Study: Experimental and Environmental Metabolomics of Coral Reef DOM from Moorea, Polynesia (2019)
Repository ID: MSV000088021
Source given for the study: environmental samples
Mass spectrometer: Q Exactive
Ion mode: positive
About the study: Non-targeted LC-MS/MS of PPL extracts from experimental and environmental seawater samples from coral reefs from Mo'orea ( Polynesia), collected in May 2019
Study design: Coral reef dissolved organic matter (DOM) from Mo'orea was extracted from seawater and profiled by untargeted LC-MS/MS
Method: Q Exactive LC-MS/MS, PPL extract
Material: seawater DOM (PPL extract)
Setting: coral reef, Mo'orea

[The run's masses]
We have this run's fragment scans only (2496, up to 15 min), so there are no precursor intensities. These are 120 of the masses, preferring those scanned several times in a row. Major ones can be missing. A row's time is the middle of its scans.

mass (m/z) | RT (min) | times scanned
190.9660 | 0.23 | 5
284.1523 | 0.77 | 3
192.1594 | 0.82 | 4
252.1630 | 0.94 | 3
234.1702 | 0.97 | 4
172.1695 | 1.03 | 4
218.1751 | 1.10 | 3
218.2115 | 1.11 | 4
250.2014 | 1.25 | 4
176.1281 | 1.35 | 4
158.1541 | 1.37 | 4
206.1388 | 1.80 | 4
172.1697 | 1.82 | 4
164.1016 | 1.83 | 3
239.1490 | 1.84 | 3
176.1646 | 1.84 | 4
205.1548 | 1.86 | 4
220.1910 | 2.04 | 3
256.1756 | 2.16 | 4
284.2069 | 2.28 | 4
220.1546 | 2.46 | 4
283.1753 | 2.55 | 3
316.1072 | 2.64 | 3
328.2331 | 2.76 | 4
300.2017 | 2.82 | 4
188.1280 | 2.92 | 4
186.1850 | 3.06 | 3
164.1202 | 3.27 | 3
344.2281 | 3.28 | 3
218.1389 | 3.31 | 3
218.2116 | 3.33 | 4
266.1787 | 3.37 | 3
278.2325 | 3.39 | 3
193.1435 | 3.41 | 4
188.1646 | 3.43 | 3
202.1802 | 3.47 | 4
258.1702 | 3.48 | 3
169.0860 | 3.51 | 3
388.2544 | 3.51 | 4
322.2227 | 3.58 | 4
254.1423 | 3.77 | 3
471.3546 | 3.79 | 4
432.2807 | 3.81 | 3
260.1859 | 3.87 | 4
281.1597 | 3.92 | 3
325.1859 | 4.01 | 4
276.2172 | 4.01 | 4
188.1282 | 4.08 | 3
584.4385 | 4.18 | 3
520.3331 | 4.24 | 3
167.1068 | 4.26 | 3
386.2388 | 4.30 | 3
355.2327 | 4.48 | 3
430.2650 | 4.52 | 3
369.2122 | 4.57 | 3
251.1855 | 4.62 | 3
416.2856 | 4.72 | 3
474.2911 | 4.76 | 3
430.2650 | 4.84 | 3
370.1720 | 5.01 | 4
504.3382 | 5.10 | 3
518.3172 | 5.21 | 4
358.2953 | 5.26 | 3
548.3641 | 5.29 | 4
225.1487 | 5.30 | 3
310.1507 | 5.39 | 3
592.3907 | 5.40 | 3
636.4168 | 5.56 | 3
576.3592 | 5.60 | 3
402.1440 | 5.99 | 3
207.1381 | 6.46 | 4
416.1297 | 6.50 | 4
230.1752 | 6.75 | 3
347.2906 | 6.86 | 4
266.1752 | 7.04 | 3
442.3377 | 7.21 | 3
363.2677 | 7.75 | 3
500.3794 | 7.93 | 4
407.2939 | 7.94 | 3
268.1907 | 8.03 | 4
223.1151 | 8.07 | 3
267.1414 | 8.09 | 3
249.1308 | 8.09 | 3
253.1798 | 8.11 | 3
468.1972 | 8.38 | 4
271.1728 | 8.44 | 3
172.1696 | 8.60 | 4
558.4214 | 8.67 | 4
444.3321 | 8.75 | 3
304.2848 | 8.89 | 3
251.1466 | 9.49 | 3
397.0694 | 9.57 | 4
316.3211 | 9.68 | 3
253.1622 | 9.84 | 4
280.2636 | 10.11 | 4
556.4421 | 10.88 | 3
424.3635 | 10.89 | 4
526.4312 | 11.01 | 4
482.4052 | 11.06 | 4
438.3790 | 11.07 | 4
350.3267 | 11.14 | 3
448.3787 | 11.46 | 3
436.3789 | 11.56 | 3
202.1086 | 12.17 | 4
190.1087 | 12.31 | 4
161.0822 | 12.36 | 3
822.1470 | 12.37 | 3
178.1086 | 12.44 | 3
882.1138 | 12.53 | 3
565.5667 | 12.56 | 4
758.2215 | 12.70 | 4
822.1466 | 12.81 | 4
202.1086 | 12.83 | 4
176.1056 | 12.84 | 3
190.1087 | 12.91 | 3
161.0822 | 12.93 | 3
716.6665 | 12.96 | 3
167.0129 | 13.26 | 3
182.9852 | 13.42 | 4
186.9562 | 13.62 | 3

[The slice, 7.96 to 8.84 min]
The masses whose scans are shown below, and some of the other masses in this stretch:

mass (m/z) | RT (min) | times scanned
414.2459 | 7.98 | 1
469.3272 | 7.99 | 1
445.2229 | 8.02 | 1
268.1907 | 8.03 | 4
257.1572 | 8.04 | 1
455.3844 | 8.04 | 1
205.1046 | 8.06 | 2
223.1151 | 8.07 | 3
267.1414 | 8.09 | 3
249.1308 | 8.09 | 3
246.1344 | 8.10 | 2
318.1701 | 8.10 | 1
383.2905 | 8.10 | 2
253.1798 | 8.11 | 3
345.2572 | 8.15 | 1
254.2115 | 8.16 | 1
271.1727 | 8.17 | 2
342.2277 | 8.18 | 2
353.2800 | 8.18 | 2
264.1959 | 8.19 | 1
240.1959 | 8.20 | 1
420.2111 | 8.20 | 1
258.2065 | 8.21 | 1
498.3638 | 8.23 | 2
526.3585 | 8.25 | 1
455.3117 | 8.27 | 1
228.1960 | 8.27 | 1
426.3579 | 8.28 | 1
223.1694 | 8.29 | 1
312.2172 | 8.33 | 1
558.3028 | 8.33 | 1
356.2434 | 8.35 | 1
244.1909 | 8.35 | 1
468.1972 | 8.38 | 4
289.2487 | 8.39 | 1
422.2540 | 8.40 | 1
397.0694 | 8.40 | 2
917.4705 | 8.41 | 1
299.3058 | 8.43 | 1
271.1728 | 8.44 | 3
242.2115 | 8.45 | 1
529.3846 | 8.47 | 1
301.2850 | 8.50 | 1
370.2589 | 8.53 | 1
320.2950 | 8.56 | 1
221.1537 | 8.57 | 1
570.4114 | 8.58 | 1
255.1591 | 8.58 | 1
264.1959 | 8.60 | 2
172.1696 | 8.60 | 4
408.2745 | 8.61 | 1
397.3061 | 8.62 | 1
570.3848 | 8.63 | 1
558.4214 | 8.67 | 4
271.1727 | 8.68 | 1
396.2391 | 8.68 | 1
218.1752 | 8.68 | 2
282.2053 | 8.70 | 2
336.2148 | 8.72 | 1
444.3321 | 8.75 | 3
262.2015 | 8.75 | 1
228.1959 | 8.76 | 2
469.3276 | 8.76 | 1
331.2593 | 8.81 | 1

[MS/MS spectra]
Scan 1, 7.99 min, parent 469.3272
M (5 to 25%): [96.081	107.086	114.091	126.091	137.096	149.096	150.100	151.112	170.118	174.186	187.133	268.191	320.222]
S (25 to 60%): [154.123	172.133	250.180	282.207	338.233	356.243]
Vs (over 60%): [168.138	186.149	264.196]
Peaks explained: 264.196 C16H26NO2+, 186.149 C10H20NO2+, 168.138 C10H18NO+. Ion formula probably C25H45N2O6+. Estimated probability 0.57.

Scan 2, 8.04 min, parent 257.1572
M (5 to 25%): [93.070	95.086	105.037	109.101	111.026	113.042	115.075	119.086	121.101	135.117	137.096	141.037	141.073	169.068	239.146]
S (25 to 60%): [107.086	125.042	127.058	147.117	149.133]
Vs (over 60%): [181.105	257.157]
Peaks explained: 181.105 C11H17S+, 149.133 C11H17+, 147.117 C11H15+, 127.058 C7H11S+, 125.042 C7H9S+, 107.086 C8H11+. Ion formula C14H25O2S+; adduct and structure open. Estimated probability 0.97.

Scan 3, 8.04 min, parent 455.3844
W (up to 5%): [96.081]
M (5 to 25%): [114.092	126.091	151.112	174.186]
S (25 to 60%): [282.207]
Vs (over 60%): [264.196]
Ion formula probably C26H51N2O4+. This ion alone may not settle the call. Much of the strong signal is not assigned to this ion.

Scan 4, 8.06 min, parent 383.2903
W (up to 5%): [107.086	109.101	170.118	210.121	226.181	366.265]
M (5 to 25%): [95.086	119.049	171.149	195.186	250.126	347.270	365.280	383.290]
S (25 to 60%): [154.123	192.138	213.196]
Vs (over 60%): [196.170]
Peaks explained: 196.170 C12H22NO+, 192.138 C12H18NO+, 154.123 C9H16NO+. Ion formula C21H39N2O4+; adduct and structure open. Estimated probability 0.96.

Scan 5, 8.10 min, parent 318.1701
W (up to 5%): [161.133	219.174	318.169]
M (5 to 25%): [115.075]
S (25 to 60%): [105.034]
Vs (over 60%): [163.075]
Ion formula C18H24NO4+; adduct and structure open. Estimated probability 0.99.

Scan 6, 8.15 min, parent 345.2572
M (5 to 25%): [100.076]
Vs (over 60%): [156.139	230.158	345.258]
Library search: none. Candidate ion formulas, none certain: C18H37N2O2S+, score 0.10. Fragments with one fitting formula: 156.139 C9H18NO+, 100.076 C5H10NO+.

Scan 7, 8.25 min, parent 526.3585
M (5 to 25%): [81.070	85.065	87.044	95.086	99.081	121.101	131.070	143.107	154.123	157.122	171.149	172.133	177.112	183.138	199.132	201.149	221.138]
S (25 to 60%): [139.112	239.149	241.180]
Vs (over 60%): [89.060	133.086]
Assigned product ions: 241.180 C14H25O3+, 239.149 C10H23O6+, 157.122 C9H17O2+, 139.112 C9H15O+, 133.086 C6H13O3+, 89.060 C4H9O2+. Likely formula C25H48O10 ([M+NH4]+, ion C25H52NO10+). Estimated probability 0.98.

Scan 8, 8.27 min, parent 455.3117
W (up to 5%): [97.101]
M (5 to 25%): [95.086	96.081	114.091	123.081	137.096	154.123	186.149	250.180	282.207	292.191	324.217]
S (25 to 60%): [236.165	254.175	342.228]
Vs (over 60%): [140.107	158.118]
Assigned ions: 236.165 C14H22NO2+, 158.118 C8H16NO2+, 140.107 C8H14NO+. Ion formula probably C24H43N2O6+. Estimated probability 0.57.

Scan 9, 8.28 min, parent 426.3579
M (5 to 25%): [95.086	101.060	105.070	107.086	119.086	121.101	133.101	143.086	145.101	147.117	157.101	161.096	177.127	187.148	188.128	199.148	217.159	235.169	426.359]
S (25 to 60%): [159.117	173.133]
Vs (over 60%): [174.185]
Assigned product ions: 174.185 C10H24NO+, 159.117 C12H15+. Ion formula probably C25H48NO4+. Estimated probability 0.72.

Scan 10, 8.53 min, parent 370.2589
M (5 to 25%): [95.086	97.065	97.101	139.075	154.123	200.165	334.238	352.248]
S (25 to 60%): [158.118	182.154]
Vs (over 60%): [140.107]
Assigned ions: 158.118 C8H16NO2+, 140.107 C8H14NO+. Likely formula C20H35NO5 ([M+H]+, ion C20H36NO5+). Estimated probability 0.71.

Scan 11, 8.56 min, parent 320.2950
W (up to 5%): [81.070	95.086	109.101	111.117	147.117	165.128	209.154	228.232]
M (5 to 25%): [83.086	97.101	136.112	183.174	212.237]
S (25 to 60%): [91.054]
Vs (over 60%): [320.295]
Fragments: 183.174 C12H23O+, 136.112 C9H14N+, 97.101 C7H13+, 91.054 C7H7+. Likely formula C21H38NO ([M]+, ion C21H38NO+). Estimated probability 0.78. Likely class: Benzene and substituted derivatives.
Chance of each structure for C21H38NO [M]+:
- benzyl-(2-hydroxydodecyl)-dimethylazanium, CCCCCCCCCCC(O)C[N+](C)(C)Cc1ccccc1 9%
- CCCCCCCCCCCC(O)[N+](C)(C)Cc1ccccc1 (in silico) 6%
- other 85%

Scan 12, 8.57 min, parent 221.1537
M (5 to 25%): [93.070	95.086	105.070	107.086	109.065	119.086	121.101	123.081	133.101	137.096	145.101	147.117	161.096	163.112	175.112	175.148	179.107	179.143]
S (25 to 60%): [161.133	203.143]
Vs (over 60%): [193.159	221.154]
Fragments: 203.143 C14H19O+, 193.159 C13H21O+, 161.133 C12H17+. Ion formula C14H21O2+; adduct and structure open. Estimated probability 1.00.

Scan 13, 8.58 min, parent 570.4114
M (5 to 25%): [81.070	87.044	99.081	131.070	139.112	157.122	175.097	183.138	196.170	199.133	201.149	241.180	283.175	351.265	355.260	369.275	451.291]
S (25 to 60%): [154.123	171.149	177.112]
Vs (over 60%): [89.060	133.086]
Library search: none. Candidate ion formulas, none certain: C30H56N3O7+, score 0.33. Fragments with one fitting formula: 171.149 C9H19N2O+, 154.123 C9H16NO+, 139.112 C9H15O+, 133.086 C6H13O3+, 89.060 C4H9O2+. Often a marker: 133.086 (polyethylene glycol unit), 89.060 (polyethylene glycol unit); isomers are possible.

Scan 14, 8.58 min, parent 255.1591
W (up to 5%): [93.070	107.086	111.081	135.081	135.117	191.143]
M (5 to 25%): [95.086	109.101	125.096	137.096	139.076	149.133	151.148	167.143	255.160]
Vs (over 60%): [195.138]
Fragment formulas: 195.138 C12H19O2+, 149.133 C11H17+, 139.076 C8H11O2+, 109.101 C8H13+. Ion formula C14H23O4+; adduct and structure open. Estimated probability 0.99.

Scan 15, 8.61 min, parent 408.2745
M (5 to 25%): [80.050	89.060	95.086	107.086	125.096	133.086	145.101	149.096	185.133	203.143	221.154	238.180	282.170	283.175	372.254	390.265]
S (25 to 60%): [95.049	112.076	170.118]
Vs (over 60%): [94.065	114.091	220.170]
Fragment formulas: 220.170 C14H22NO+, 114.091 C6H12NO+. Ion formula probably C23H38NO5+. Estimated probability 0.84.

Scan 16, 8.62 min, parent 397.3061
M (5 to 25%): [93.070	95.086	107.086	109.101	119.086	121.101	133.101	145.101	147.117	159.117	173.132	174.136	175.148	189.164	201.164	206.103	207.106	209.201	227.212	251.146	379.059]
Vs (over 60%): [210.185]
Peaks explained: 227.212 C13H27N2O+, 210.185 C13H24NO+, 201.164 C15H21+, 173.132 C13H17+, 133.101 C10H13+, 107.086 C8H11+. Likely formula C22H40N2O4 ([M+H]+, ion C22H41N2O4+). Estimated probability 0.74.

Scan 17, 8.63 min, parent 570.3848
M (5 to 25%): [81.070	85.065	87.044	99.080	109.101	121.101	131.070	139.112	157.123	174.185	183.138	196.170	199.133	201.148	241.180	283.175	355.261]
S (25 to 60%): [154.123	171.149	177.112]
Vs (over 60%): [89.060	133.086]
Fragments: 283.175 C12H27O7+, 177.112 C8H17O4+, 154.123 C9H16NO+, 139.112 C9H15O+, 133.086 C6H13O3+, 89.060 C4H9O2+. Ion formula C27H56NO11+; adduct and structure open. Estimated probability 0.90.

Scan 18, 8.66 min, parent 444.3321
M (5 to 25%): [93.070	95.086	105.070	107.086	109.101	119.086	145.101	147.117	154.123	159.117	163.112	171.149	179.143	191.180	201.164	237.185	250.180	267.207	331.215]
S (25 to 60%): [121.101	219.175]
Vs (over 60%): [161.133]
Peaks explained: 219.175 C15H23O+, 161.133 C12H17+, 121.101 C9H13+. Ion formula C24H46NO6+; adduct and structure open. Estimated probability 0.98.

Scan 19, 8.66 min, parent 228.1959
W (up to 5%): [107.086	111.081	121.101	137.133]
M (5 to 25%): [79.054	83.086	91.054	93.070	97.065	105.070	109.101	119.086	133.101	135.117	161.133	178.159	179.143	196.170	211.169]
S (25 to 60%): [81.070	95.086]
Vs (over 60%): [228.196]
Fragments: 95.086 C7H11+, 81.070 C6H9+. Likely formula C13H25NO2 ([M+H]+, ion C13H26NO2+). Estimated probability 0.89.

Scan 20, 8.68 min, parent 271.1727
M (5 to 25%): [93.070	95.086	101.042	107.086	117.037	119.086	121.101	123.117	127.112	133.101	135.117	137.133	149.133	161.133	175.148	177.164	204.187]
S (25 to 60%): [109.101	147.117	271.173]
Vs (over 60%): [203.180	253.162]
Assigned ions: 253.162 C15H25OS+, 203.180 C15H23+, 149.133 C11H17+, 147.117 C11H15+, 109.101 C8H13+, 101.042 C5H9S+. Ion formula C15H27O2S+; adduct and structure open. Estimated probability 0.91.

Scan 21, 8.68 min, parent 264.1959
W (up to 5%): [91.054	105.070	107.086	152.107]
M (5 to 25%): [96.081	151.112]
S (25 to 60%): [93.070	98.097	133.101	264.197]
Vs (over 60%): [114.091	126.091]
Fragments: 126.091 C7H12NO+, 114.091 C6H12NO+, 93.070 C7H9+. Ion formula C16H26NO2+; adduct and structure open. Estimated probability 1.00.

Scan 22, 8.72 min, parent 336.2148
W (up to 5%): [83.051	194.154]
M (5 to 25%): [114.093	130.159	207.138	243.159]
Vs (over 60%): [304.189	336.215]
Ion formula C17H31NNaO4+; adduct and structure open. This ion alone may not settle the call. Estimated probability 0.94.

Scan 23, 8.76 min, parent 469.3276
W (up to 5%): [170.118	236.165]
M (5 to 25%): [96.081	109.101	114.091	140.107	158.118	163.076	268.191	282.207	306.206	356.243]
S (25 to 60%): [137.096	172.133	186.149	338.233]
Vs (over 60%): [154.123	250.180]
Ion formula probably C25H45N2O6+. This ion alone may not settle the call. Estimated probability 0.62.

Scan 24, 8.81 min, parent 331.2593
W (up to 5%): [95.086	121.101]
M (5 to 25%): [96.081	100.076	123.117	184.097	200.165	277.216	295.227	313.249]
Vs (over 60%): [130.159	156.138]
Assigned ions: 200.165 C11H22NO2+, 156.138 C9H18NO+, 130.159 C8H20N+. Likely formula C17H34N2O4 ([M+H]+, ion C17H35N2O4+). Estimated probability 0.72.

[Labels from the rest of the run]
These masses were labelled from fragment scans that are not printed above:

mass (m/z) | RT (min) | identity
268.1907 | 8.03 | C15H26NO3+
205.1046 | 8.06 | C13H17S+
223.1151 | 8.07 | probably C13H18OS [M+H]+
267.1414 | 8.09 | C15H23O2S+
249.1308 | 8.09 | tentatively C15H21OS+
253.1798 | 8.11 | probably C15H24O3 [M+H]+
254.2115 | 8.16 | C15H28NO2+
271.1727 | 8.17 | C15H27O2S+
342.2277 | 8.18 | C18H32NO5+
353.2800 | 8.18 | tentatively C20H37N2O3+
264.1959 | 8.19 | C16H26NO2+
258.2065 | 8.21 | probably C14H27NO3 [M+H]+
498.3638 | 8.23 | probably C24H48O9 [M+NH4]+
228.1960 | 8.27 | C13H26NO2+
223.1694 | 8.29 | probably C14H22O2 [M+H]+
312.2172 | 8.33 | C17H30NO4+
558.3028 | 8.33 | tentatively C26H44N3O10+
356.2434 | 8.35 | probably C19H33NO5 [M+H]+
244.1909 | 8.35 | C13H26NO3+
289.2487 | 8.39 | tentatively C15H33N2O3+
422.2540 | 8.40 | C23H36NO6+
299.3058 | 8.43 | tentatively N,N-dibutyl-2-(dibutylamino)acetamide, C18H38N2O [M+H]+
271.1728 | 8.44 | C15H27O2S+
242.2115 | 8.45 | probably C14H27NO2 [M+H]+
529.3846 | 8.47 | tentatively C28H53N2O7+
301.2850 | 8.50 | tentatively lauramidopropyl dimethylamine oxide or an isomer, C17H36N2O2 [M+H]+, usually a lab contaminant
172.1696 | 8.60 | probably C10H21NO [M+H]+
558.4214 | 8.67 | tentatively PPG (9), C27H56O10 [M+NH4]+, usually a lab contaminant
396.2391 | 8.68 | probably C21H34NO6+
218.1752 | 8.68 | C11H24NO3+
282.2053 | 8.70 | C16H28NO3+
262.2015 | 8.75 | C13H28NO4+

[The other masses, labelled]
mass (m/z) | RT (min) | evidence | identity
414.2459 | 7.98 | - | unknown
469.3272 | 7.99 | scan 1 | tentatively C25H45N2O6+
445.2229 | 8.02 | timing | probably [2M+H]+ of the molecule that gives 223.1151 (C13H18OS)
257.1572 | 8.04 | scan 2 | C14H25O2S+
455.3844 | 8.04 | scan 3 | tentatively C26H51N2O4+ (the spectrum may be mixed)
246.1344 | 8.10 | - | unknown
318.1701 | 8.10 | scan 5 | C18H24NO4+
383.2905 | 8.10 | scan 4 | C21H39N2O4+
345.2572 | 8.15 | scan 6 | unknown
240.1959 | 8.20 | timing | probably [M+H-H2O]+ of the molecule that gives 258.2065 (C14H27NO3)
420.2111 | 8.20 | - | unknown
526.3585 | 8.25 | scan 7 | probably C25H48O10 [M+NH4]+
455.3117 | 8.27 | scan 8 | tentatively C24H43N2O6+
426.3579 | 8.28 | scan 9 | tentatively C25H48NO4+
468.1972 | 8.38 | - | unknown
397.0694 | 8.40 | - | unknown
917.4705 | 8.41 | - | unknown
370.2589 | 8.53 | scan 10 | probably C20H35NO5 [M+H]+
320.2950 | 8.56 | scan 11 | probably C21H38NO [M]+
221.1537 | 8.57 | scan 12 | C14H21O2+
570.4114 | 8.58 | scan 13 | unknown
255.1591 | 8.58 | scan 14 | C14H23O4+
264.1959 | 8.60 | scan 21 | C16H26NO2+
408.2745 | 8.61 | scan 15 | tentatively C23H38NO5+
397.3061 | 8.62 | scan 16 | probably C22H40N2O4 [M+H]+
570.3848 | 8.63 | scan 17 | C27H56NO11+
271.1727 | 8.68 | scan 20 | C15H27O2S+
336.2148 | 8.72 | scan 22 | probably C17H31NNaO4+
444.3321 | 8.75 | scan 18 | C24H46NO6+
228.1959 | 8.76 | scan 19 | probably C13H25NO2 [M+H]+
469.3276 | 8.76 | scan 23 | tentatively C25H45N2O6+
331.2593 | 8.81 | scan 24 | probably C17H34N2O4 [M+H]+

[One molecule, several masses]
- At 8.07 min, 2 masses probably come from one molecule, C13H18OS: 223.1151 [M+H]+ and 445.2229 [2M+H]+.
- At 8.21 min, 2 masses probably come from one molecule, C14H27NO3: 258.2065 [M+H]+ and 240.1959 [M+H-H2O]+.